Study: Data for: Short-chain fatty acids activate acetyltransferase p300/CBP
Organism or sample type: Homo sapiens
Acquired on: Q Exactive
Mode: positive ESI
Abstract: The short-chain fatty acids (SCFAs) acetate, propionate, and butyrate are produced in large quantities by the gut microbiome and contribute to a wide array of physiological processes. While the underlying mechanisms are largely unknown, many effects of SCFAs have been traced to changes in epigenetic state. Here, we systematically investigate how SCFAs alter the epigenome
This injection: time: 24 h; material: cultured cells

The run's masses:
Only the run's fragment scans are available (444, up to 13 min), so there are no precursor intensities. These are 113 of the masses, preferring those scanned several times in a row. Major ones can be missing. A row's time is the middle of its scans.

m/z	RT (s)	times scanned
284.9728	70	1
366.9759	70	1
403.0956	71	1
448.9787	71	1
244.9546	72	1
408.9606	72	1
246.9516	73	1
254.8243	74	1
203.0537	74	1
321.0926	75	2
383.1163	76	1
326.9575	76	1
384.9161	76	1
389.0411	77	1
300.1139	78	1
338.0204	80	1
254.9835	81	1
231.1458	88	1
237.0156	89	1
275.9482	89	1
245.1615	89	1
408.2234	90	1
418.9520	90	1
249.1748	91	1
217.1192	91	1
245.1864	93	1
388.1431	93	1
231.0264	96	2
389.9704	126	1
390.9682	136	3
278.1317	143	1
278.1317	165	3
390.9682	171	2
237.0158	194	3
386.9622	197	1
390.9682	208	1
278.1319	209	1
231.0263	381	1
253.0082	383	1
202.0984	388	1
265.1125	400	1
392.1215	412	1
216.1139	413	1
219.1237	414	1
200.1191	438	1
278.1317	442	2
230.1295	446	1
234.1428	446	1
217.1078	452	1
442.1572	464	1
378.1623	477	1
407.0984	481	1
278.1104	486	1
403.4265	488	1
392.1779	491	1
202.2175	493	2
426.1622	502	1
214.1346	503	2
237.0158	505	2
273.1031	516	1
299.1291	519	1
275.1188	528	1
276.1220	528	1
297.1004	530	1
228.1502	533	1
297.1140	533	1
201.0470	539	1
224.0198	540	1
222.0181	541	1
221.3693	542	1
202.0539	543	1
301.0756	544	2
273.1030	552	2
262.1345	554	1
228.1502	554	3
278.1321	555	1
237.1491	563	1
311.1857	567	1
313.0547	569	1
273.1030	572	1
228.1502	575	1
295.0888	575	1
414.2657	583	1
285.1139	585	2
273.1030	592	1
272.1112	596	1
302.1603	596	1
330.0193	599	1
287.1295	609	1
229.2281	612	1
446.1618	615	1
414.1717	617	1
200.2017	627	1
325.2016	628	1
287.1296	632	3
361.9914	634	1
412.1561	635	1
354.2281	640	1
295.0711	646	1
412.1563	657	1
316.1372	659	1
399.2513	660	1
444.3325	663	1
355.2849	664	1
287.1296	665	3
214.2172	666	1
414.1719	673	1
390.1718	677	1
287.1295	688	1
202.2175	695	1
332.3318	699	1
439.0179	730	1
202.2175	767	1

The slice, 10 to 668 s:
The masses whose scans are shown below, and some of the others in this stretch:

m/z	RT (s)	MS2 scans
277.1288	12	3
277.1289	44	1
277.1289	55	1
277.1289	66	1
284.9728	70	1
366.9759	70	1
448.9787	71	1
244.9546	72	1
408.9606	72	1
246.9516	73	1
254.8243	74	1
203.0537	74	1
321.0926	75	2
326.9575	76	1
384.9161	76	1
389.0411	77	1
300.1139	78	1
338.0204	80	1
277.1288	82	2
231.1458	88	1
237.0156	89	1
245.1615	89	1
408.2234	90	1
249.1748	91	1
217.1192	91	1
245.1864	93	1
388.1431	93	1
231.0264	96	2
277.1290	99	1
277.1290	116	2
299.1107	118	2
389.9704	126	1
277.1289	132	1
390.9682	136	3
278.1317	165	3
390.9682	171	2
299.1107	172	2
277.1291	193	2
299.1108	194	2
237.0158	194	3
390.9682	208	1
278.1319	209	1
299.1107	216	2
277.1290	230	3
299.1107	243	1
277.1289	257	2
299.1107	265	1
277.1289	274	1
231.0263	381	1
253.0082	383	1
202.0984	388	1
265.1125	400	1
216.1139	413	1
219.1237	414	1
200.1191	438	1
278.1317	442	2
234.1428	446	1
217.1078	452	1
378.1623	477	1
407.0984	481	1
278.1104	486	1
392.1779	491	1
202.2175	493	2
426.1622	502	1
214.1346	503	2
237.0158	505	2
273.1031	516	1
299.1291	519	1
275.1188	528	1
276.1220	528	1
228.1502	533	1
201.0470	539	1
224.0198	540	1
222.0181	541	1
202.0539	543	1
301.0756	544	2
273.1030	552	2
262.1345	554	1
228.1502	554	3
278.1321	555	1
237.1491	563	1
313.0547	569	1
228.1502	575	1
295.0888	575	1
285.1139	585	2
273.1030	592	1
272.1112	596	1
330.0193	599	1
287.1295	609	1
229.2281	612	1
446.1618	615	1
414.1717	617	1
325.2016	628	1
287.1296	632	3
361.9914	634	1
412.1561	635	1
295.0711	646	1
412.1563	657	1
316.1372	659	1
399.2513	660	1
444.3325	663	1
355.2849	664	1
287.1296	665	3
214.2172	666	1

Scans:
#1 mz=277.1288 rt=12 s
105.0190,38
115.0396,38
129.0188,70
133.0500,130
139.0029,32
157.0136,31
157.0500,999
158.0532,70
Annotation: [M+H]+ of Triethyl citrate (C12H20O7); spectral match. CCOC(=O)CC(O)(CC(=O)OCC)C(=O)OCC. (Organic acids and derivatives / Carboxylic acids and derivatives).
Peak assignments: m/z 105.0190 C3H5O4+; m/z 115.0396 C5H7O3+

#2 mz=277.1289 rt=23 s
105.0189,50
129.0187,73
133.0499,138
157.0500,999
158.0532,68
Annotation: Putatively Triethyl citrate (C12H20O7, [M+H]+): C(=O)(CC(O)(CC(=O)OCC)C(=O)OCC)OCC. Belongs to Organic acids and derivatives > Carboxylic acids and derivatives.
Peak assignments: m/z 105.0189 C3H5O4+

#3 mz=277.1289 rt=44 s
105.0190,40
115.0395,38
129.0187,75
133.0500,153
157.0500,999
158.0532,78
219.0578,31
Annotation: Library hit: Triethyl citrate; C12H20O7; [M+H]+; CCOC(=O)CC(O)(CC(=O)OCC)C(=O)OCC. Compound class: Organic acids and derivatives / Carboxylic acids and derivatives.
Peak assignments: m/z 105.0190 C3H5O4+; m/z 115.0395 C5H7O3+

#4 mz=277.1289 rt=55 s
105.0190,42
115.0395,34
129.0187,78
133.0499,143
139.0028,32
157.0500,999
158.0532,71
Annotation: Neutral formula C12H20O7 ([M+H]+); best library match Triethyl citrate, SMILES CCOC(=O)CC(O)(CC(=O)OCC)C(=O)OCC. Class: Organic acids and derivatives / Carboxylic acids and derivatives.
Peak assignments: m/z 105.0190 C3H5O4+; m/z 115.0395 C5H7O3+

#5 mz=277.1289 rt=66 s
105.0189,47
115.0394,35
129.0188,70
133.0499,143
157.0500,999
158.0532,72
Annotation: Putatively Triethyl citrate (C12H20O7, [M+H]+): CCOC(=O)CC(O)(CC(=O)OCC)C(=O)OCC. Class: Carboxylic acids and derivatives.
Peak assignments: m/z 105.0189 C3H5O4+; m/z 115.0394 C5H7O3+

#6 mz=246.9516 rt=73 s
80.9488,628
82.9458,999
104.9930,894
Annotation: Reads as inorganic or metal-containing ion. This scan alone may not settle the call.

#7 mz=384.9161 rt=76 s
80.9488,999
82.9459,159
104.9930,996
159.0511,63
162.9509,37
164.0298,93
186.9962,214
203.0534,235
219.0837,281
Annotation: Probably not a sample metabolite as such: salt cluster ion, C6H9O6Cl2Na6+.

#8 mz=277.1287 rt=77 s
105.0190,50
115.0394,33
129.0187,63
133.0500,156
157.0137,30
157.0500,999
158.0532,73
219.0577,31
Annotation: Putatively Triethyl citrate (C12H20O7, [M+H]+): CCOC(=O)CC(O)(CC(=O)OCC)C(=O)OCC. Compound class: Organic acids and derivatives / Carboxylic acids and derivatives.
Peak assignments: m/z 105.0190 C3H5O4+; m/z 115.0394 C5H7O3+

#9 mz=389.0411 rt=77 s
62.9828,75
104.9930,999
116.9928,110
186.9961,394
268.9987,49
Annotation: Ranked ion formulas (unconfirmed): C12H13N4O9S+ 0.13.

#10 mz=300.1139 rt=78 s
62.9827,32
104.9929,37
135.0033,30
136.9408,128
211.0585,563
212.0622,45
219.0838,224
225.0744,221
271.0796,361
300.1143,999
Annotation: Likely Triethyl citrate, CCOC(=O)CC(O)(CC(=O)OCC)C(=O)OCC (C12H20O7, [M+Na]+). Class: Carboxylic acids and derivatives. What was isolated is the M+1 isotope of that ion.

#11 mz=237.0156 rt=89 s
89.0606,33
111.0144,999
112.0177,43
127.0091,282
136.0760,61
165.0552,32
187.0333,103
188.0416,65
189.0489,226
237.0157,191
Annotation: Likely formula C10H8N2OS2 ([M+H]+, ion C10H9N2OS2+). Class: Pyridines and derivatives.
Peak assignments: m/z 111.0144 C5H5NS+•; m/z 127.0091 C5H5NOS+•; m/z 187.0333 C10H7N2S+; m/z 189.0489 C10H9N2S+; m/z 237.0157 C10H9N2OS2+ (precursor)
Candidates for C10H8N2OS2 [M+H]+, with the chance of each: 2-pyridin-2-ylsulfinylsulfanylpyridine, [O-][S+](Sc1ccccn1)c1ccccn1, p=0.43; 1-oxido-2-(pyridin-2-yldisulfanyl)pyridin-1-ium, [O-][n+]1ccccc1SSc1ccccn1, p=0.07; 4-pyridin-4-ylsulfinylsulfanylpyridine, O=S(Sc1ccncc1)c1ccncc1, p=0.04; not listed, p=0.46

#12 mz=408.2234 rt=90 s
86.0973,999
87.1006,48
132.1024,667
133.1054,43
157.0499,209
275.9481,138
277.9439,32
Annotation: Fragments with one fitting formula: 132.1024 C6H14NO2+.

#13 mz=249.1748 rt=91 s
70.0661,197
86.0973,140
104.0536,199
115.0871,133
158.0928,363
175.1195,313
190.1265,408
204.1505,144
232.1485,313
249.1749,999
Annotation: Precursor loses NH3 to 232.1485. Fragments with one fitting formula: 115.0871 C5H11N2O+.

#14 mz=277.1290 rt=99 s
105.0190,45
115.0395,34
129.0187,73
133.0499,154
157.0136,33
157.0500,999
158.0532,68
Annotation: [M+H]+ of Triethyl citrate (C12H20O7); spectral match. CCOC(=O)CC(O)(CC(=O)OCC)C(=O)OCC. Class: Organic acids and derivatives / Carboxylic acids and derivatives.
Peak assignments: m/z 105.0190 C3H5O4+; m/z 115.0395 C5H7O3+

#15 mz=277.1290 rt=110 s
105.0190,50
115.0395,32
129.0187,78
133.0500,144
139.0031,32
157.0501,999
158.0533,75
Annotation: Level 2: Triethyl citrate | C12H20O7 | [M+H]+ | CCOC(=O)CC(O)(CC(=O)OCC)C(=O)OCC. Belongs to Organic acids and derivatives / Carboxylic acids and derivatives.
Peak assignments: m/z 105.0190 C3H5O4+; m/z 115.0395 C5H7O3+

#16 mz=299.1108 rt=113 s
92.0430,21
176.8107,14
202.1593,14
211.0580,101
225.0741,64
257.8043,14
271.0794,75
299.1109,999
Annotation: C12H20O7, seen as [M+Na]+; assigned to Triethyl citrate, CCOC(=O)CC(O)(CC(=O)OCC)C(=O)OCC. Class: Carboxylic acids and derivatives.
Peak assignments: m/z 211.0580 C8H12NaO5+; m/z 225.0741 C9H14NaO5+; m/z 271.0794 C10H16NaO7+; m/z 299.1109 C12H20NaO7+ (precursor)
Candidates for C12H20O7 [M+Na]+, with the chance of each: Triethyl citrate, CCOC(=O)CC(O)(CC(=O)OCC)C(=O)OCC, p=0.91; not listed, p=0.09

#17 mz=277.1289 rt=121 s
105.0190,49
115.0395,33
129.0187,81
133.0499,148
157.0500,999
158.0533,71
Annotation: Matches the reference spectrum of Triethyl citrate. Formula C12H20O7, ion [M+H]+, structure CCOC(=O)CC(O)(CC(=O)OCC)C(=O)OCC. Belongs to Carboxylic acids and derivatives.
Peak assignments: m/z 105.0190 C3H5O4+; m/z 115.0395 C5H7O3+

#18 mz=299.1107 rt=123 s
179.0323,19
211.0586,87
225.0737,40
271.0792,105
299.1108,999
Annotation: C12H20O7, seen as [M+Na]+; assigned to Triethyl citrate, CCOC(=O)CC(O)(CC(=O)OCC)C(=O)OCC. Class: Carboxylic acids and derivatives.
Peak assignments: m/z 179.0323 C7H8NaO4+; m/z 211.0586 C8H12NaO5+; m/z 225.0737 C9H14NaO5+; m/z 271.0792 C10H16NaO7+; m/z 299.1108 C12H20NaO7+ (precursor)
Candidates for C12H20O7 [M+Na]+, with the chance of each: Triethyl citrate, CCOC(=O)CC(O)(CC(=O)OCC)C(=O)OCC, p=0.93; not listed, p=0.07

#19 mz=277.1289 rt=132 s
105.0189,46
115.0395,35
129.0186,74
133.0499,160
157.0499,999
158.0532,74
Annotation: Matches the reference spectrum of Triethyl citrate. Formula C12H20O7, ion [M+H]+, structure C(O)(CC(=O)OCC)(CC(=O)OCC)C(=O)OCC. Class: Organic acids and derivatives / Carboxylic acids and derivatives.
Peak assignments: m/z 105.0189 C3H5O4+; m/z 115.0395 C5H7O3+

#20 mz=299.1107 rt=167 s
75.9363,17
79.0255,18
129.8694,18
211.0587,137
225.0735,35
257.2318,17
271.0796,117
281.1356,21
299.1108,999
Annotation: C12H20O7, seen as [M+Na]+; assigned to Triethyl citrate, CCOC(=O)CC(O)(CC(=O)OCC)C(=O)OCC. Class: Carboxylic acids and derivatives.
Peak assignments: m/z 211.0587 C8H12NaO5+; m/z 225.0735 C9H14NaO5+; m/z 271.0796 C10H16NaO7+; m/z 299.1108 C12H20NaO7+ (precursor)
Candidates for C12H20O7 [M+Na]+, with the chance of each: Triethyl citrate, CCOC(=O)CC(O)(CC(=O)OCC)C(=O)OCC, p=0.90; not listed, p=0.10

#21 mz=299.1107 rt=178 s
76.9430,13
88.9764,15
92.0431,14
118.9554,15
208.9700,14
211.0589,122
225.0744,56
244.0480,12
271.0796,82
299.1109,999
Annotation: C12H20O7, seen as [M+Na]+; assigned to Triethyl citrate, CCOC(=O)CC(O)(CC(=O)OCC)C(=O)OCC. Class: Carboxylic acids and derivatives.
Peak assignments: m/z 211.0589 C8H12NaO5+; m/z 225.0744 C9H14NaO5+; m/z 271.0796 C10H16NaO7+; m/z 299.1109 C12H20NaO7+ (precursor)
Candidates for C12H20O7 [M+Na]+, with the chance of each: Triethyl citrate, CCOC(=O)CC(O)(CC(=O)OCC)C(=O)OCC, p=0.90; not listed, p=0.10

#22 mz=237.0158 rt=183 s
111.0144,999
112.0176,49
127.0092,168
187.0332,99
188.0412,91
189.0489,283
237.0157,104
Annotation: Likely formula C10H8N2OS2 ([M+H]+, ion C10H9N2OS2+). Class: Pyridines and derivatives.
Peak assignments: m/z 111.0144 C5H5NS+•; m/z 127.0092 C5H5NOS+•; m/z 187.0332 C10H7N2S+; m/z 189.0489 C10H9N2S+; m/z 237.0157 C10H9N2OS2+ (precursor)
Candidates for C10H8N2OS2 [M+H]+, with the chance of each: 2-pyridin-2-ylsulfinylsulfanylpyridine, [O-][S+](Sc1ccccn1)c1ccccn1, p=0.43; 1-oxido-2-(pyridin-2-yldisulfanyl)pyridin-1-ium, [O-][n+]1ccccc1SSc1ccccn1, p=0.07; 4-pyridin-4-ylsulfinylsulfanylpyridine, O=S(Sc1ccncc1)c1ccncc1, p=0.04; not listed, p=0.46

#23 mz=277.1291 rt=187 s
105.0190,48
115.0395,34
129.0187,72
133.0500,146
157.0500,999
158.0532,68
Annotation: Triethyl citrate, C12H20O7, [M+H]+, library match (level 2). SMILES CCOC(=O)CC(O)(CC(=O)OCC)C(=O)OCC. Class: Organic acids and derivatives > Carboxylic acids and derivatives.
Peak assignments: m/z 105.0190 C3H5O4+; m/z 115.0395 C5H7O3+

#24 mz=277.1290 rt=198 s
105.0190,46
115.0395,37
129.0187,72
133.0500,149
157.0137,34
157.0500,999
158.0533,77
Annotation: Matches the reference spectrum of Triethyl citrate. Formula C12H20O7, ion [M+H]+, structure CCOC(=O)CC(O)(CC(=O)OCC)C(=O)OCC. (Organic acids and derivatives / Carboxylic acids and derivatives).
Peak assignments: m/z 105.0190 C3H5O4+; m/z 115.0395 C5H7O3+

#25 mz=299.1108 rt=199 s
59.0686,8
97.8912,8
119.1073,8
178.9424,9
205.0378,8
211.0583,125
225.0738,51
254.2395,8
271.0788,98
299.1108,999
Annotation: C12H20O7, seen as [M+Na]+; assigned to Triethyl citrate, CCOC(=O)CC(O)(CC(=O)OCC)C(=O)OCC. Class: Carboxylic acids and derivatives.
Peak assignments: m/z 119.1073 C6H15O2+; m/z 211.0583 C8H12NaO5+; m/z 225.0738 C9H14NaO5+; m/z 299.1108 C12H20NaO7+ (precursor)
Candidates for C12H20O7 [M+Na]+, with the chance of each: Triethyl citrate, CCOC(=O)CC(O)(CC(=O)OCC)C(=O)OCC, p=0.91; not listed, p=0.09

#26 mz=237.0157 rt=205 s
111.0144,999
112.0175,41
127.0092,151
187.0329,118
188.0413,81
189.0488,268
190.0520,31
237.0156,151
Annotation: Likely formula C10H8N2OS2 ([M+H]+, ion C10H9N2OS2+). Class: Pyridines and derivatives.
Peak assignments: m/z 111.0144 C5H5NS+•; m/z 127.0092 C5H5NOS+•; m/z 187.0329 C10H7N2S+; m/z 189.0488 C10H9N2S+; m/z 237.0156 C10H9N2OS2+ (precursor)
Candidates for C10H8N2OS2 [M+H]+, with the chance of each: 2-pyridin-2-ylsulfinylsulfanylpyridine, [O-][S+](Sc1ccccn1)c1ccccn1, p=0.43; 1-oxido-2-(pyridin-2-yldisulfanyl)pyridin-1-ium, [O-][n+]1ccccc1SSc1ccccn1, p=0.07; 4-pyridin-4-ylsulfinylsulfanylpyridine, O=S(Sc1ccncc1)c1ccncc1, p=0.04; not listed, p=0.46

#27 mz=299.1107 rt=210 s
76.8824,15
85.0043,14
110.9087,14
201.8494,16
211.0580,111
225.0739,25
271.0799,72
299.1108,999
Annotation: C12H20O7, seen as [M+Na]+; assigned to Triethyl citrate, CCOC(=O)CC(O)(CC(=O)OCC)C(=O)OCC. Class: Carboxylic acids and derivatives.
Peak assignments: m/z 211.0580 C8H12NaO5+; m/z 225.0739 C9H14NaO5+; m/z 271.0799 C10H16NaO7+; m/z 299.1108 C12H20NaO7+ (precursor)
Candidates for C12H20O7 [M+Na]+, with the chance of each: Triethyl citrate, CCOC(=O)CC(O)(CC(=O)OCC)C(=O)OCC, p=0.91; not listed, p=0.09

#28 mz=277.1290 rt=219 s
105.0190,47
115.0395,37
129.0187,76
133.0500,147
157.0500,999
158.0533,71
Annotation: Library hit: Triethyl citrate; C12H20O7; [M+H]+; CCOC(=O)CC(O)(CC(=O)OCC)C(=O)OCC. Class: Carboxylic acids and derivatives.
Peak assignments: m/z 105.0190 C3H5O4+; m/z 115.0395 C5H7O3+

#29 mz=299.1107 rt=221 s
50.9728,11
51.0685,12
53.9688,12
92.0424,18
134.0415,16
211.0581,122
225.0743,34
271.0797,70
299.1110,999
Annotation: C12H20O7, seen as [M+Na]+; assigned to Triethyl citrate, CCOC(=O)CC(O)(CC(=O)OCC)C(=O)OCC. Class: Carboxylic acids and derivatives.
Peak assignments: m/z 211.0581 C8H12NaO5+; m/z 225.0743 C9H14NaO5+; m/z 271.0797 C10H16NaO7+; m/z 299.1110 C12H20NaO7+ (precursor)
Candidates for C12H20O7 [M+Na]+, with the chance of each: Triethyl citrate, CCOC(=O)CC(O)(CC(=O)OCC)C(=O)OCC, p=0.90; not listed, p=0.10

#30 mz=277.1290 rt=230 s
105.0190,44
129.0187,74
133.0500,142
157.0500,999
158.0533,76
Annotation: [M+H]+ of Triethyl citrate (C12H20O7); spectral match. CCOC(=O)CC(O)(CC(=O)OCC)C(=O)OCC. Belongs to Organic acids and derivatives / Carboxylic acids and derivatives.
Peak assignments: m/z 105.0190 C3H5O4+

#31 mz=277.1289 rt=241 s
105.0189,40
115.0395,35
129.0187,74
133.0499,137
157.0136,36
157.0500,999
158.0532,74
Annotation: Level 2: Triethyl citrate | C12H20O7 | [M+H]+ | O(CC)C(=O)CC(O)(CC(=O)OCC)C(=O)OCC. Belongs to Organic acids and derivatives > Carboxylic acids and derivatives.
Peak assignments: m/z 105.0189 C3H5O4+; m/z 115.0395 C5H7O3+

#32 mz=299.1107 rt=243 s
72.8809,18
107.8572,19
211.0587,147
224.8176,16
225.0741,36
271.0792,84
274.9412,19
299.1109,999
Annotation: C12H20O7, seen as [M+Na]+; assigned to Triethyl citrate, CCOC(=O)CC(O)(CC(=O)OCC)C(=O)OCC. Class: Carboxylic acids and derivatives.
Peak assignments: m/z 211.0587 C8H12NaO5+; m/z 225.0741 C9H14NaO5+; m/z 271.0792 C10H16NaO7+; m/z 299.1109 C12H20NaO7+ (precursor)
Candidates for C12H20O7 [M+Na]+, with the chance of each: Triethyl citrate, CCOC(=O)CC(O)(CC(=O)OCC)C(=O)OCC, p=0.91; not listed, p=0.09

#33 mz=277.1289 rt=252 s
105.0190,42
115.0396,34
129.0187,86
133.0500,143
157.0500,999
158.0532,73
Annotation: Level 2: Triethyl citrate | C12H20O7 | [M+H]+ | C(=O)(CC(O)(CC(=O)OCC)C(=O)OCC)OCC. Belongs to Organic acids and derivatives > Carboxylic acids and derivatives.
Peak assignments: m/z 105.0190 C3H5O4+; m/z 115.0396 C5H7O3+

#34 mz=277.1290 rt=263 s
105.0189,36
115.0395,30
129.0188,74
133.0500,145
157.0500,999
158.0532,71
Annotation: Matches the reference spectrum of Triethyl citrate. Formula C12H20O7, ion [M+H]+, structure CCOC(=O)CC(O)(CC(=O)OCC)C(=O)OCC. Class: Organic acids and derivatives / Carboxylic acids and derivatives.
Peak assignments: m/z 105.0189 C3H5O4+; m/z 115.0395 C5H7O3+

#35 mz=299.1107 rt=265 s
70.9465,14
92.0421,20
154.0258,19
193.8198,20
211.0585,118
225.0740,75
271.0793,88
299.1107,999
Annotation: C12H20O7, seen as [M+Na]+; assigned to Triethyl citrate, CCOC(=O)CC(O)(CC(=O)OCC)C(=O)OCC. Class: Carboxylic acids and derivatives.
Peak assignments: m/z 154.0258 C7H6O4+•; m/z 211.0585 C8H12NaO5+; m/z 225.0740 C9H14NaO5+; m/z 271.0793 C10H16NaO7+; m/z 299.1107 C12H20NaO7+ (precursor)
Candidates for C12H20O7 [M+Na]+, with the chance of each: Triethyl citrate, CCOC(=O)CC(O)(CC(=O)OCC)C(=O)OCC, p=0.91; not listed, p=0.09

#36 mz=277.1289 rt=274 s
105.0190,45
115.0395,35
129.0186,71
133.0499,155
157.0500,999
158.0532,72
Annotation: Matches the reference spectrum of Triethyl citrate. Formula C12H20O7, ion [M+H]+, structure CCOC(=O)CC(O)(CC(=O)OCC)C(=O)OCC. (Carboxylic acids and derivatives).
Peak assignments: m/z 105.0190 C3H5O4+; m/z 115.0395 C5H7O3+

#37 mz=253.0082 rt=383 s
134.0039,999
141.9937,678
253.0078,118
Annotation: Likely formula C8H10N2O2S2 ([M+Na]+, ion C8H10N2NaO2S2+).
Peak assignments: m/z 134.0039 C5H5NNaS+; m/z 141.9937 C3H5NNaO2S+; m/z 253.0078 C8H10N2NaO2S2+ (precursor)
Candidates for C8H10N2O2S2 [M+Na]+, with the chance of each: 2-amino-3-(pyridin-2-yldisulfanyl)propanoic acid, NC(CSSc1ccccn1)C(=O)O, p=0.44; N-hydroxy-3-(pyridin-2-yldisulfanyl)propanamide, O=C(CCSSc1ccccn1)NO, p=0.06; not listed, p=0.50

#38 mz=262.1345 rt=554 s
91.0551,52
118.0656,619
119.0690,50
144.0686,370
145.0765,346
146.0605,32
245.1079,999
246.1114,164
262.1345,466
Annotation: Likely formula C17H15N3 ([M+H]+, ion C17H16N3+).
Peak assignments: m/z 91.0551 C7H7+; m/z 118.0656 C8H8N+; m/z 144.0686 C9H8N2+•; m/z 145.0765 C9H9N2+; m/z 245.1079 C17H13N2+; m/z 262.1345 C17H16N3+ (precursor)
Candidates for C17H15N3 [M+H]+, with the chance of each: N-[(E)-(2-methylphenyl)methylideneamino]quinolin-2-amine, Cc1ccccc1C=NNc1ccc2ccccc2n1, p=0.47; N-[(E)-(4-methylphenyl)methylideneamino]quinolin-2-amine, Cc1ccc(C=NNc2ccc3ccccc3n2)cc1, p=0.19; not listed, p=0.34

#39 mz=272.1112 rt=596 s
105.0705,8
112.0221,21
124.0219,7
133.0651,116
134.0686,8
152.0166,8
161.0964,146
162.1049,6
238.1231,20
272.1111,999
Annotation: Likely formula C16H17NOS ([M+H]+, ion C16H18NOS+).
Peak assignments: m/z 105.0705 C8H9+; m/z 112.0221 C5H6NS+; m/z 124.0219 C6H6NS+; m/z 133.0651 C9H9O+; m/z 152.0166 C7H6NOS+; m/z 161.0964 C11H13O+; m/z 238.1231 C16H16NO+; m/z 272.1111 C16H18NOS+ (precursor)
Candidates for C16H17NOS [M+H]+, with the chance of each: 1-(4-ethylphenyl)-2-pyridin-2-ylsulfanylpropan-1-one, CCc1ccc(C(=O)C(C)Sc2ccccn2)cc1, p=0.23; not listed, p=0.77

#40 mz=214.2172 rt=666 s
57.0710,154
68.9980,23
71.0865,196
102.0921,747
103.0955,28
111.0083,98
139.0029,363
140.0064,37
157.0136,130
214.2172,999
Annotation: Likely formula C13H27NO ([M+H]+, ion C13H28NO+).
Peak assignments: m/z 57.0710 C4H9+; m/z 71.0865 C5H11+; m/z 102.0921 C5H12NO+; m/z 214.2172 C13H28NO+ (precursor)
Candidates for C13H27NO [M+H]+, with the chance of each: N-octylpentanamide, CCCCCCCCNC(=O)CCCC, p=0.10; 3-methyl-N-octylbutanamide, CCCCCCCCNC(=O)CC(C)C, p=0.04; not listed, p=0.86

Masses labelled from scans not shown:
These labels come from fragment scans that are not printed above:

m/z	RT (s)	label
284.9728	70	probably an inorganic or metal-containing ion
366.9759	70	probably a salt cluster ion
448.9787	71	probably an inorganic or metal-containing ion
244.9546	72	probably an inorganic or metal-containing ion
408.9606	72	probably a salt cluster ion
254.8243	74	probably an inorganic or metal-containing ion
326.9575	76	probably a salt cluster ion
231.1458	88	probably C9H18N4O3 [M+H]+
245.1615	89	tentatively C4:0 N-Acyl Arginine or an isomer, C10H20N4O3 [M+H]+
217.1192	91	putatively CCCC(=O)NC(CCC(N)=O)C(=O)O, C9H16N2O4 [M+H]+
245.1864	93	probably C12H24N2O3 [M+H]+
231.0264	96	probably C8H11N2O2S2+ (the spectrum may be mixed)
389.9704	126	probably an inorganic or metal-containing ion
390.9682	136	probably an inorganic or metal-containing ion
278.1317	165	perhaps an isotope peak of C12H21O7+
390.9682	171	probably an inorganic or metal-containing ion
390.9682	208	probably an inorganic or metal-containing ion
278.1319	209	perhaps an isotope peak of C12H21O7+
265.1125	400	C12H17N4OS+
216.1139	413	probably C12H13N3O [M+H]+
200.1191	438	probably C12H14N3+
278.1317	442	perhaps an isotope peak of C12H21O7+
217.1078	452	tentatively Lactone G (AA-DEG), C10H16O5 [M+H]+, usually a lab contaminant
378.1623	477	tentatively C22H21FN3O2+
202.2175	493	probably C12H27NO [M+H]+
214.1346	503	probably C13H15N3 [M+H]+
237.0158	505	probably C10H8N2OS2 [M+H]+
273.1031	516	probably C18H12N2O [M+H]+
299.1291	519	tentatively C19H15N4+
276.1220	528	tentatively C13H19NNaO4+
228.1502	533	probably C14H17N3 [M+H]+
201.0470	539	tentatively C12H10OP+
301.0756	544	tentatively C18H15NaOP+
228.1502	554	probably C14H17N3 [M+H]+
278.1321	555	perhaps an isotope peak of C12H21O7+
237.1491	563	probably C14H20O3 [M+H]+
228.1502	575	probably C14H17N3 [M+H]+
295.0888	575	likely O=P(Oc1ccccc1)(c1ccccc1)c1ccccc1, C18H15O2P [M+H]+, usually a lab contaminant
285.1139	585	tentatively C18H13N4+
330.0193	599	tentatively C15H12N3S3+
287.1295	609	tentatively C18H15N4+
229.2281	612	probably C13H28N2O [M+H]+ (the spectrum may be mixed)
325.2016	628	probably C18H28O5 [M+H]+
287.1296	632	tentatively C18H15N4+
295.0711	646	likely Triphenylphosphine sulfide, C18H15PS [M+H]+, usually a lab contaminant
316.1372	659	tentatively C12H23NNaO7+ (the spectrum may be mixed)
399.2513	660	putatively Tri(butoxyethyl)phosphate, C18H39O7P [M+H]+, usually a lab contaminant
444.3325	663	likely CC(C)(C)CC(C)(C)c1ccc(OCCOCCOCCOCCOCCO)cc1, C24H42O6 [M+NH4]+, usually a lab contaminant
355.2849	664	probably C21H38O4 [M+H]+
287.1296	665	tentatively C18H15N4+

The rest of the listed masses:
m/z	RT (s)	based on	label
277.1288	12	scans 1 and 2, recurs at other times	putatively Triethyl citrate, C12H20O7 [M+H]+, usually a lab contaminant (perhaps background, or a peak's tail)
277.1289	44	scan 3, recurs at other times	putatively Triethyl citrate, C12H20O7 [M+H]+, usually a lab contaminant (perhaps background, or a peak's tail)
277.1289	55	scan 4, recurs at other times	putatively Triethyl citrate, C12H20O7 [M+H]+, usually a lab contaminant (perhaps background, or a peak's tail)
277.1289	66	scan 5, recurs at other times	putatively Triethyl citrate, C12H20O7 [M+H]+, usually a lab contaminant (perhaps background, or a peak's tail)
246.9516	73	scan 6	probably an inorganic or metal-containing ion
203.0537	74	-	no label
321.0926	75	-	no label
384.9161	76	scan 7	probably a salt cluster ion
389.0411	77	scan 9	no label
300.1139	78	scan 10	perhaps an isotope peak of C12H20NaO7+
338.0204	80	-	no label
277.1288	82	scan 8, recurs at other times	putatively Triethyl citrate, C12H20O7 [M+H]+, usually a lab contaminant (perhaps background, or a peak's tail)
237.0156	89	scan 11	probably C10H8N2OS2 [M+H]+
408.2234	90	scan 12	no label
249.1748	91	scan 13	no label
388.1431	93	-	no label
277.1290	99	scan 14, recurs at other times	putatively Triethyl citrate, C12H20O7 [M+H]+, usually a lab contaminant (perhaps background, or a peak's tail)
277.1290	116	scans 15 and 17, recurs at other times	putatively Triethyl citrate, C12H20O7 [M+H]+, usually a lab contaminant (perhaps background, or a peak's tail)
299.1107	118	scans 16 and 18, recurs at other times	Triethyl citrate, C12H20O7 [M+Na]+, usually a lab contaminant (perhaps background, or a peak's tail)
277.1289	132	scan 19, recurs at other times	putatively Triethyl citrate, C12H20O7 [M+H]+, usually a lab contaminant (perhaps background, or a peak's tail)
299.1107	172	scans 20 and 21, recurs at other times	Triethyl citrate, C12H20O7 [M+Na]+, usually a lab contaminant (perhaps background, or a peak's tail)
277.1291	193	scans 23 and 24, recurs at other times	putatively Triethyl citrate, C12H20O7 [M+H]+, usually a lab contaminant (perhaps background, or a peak's tail)
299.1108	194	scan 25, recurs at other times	Triethyl citrate, C12H20O7 [M+Na]+, usually a lab contaminant (perhaps background, or a peak's tail)
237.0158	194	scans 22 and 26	probably C10H8N2OS2 [M+H]+
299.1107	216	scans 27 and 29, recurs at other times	Triethyl citrate, C12H20O7 [M+Na]+, usually a lab contaminant (perhaps background, or a peak's tail)
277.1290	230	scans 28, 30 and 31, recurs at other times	putatively Triethyl citrate, C12H20O7 [M+H]+, usually a lab contaminant (perhaps background, or a peak's tail)
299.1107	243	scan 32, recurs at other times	Triethyl citrate, C12H20O7 [M+Na]+, usually a lab contaminant (perhaps background, or a peak's tail)
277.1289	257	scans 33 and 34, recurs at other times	putatively Triethyl citrate, C12H20O7 [M+H]+, usually a lab contaminant (perhaps background, or a peak's tail)
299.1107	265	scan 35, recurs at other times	Triethyl citrate, C12H20O7 [M+Na]+, usually a lab contaminant (perhaps background, or a peak's tail)
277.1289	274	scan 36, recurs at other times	putatively Triethyl citrate, C12H20O7 [M+H]+, usually a lab contaminant (perhaps background, or a peak's tail)
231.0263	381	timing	probably [M+H]+ of the molecule that gives 253.0082 (C8H10N2O2S2)
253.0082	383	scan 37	probably C8H10N2O2S2 [M+Na]+
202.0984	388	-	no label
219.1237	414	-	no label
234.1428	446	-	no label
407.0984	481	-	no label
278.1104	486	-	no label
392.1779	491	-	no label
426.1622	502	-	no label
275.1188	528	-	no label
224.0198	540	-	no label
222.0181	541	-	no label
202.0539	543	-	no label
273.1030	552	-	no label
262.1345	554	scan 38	probably C17H15N3 [M+H]+
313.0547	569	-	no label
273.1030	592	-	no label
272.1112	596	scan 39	probably C16H17NOS [M+H]+
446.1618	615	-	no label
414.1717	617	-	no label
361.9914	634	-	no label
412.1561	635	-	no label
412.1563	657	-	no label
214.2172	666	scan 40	probably C13H27NO [M+H]+

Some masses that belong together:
- At 383 s, 2 masses probably come from one molecule, C8H10N2O2S2: 253.0082 [M+Na]+ and 231.0263 [M+H]+.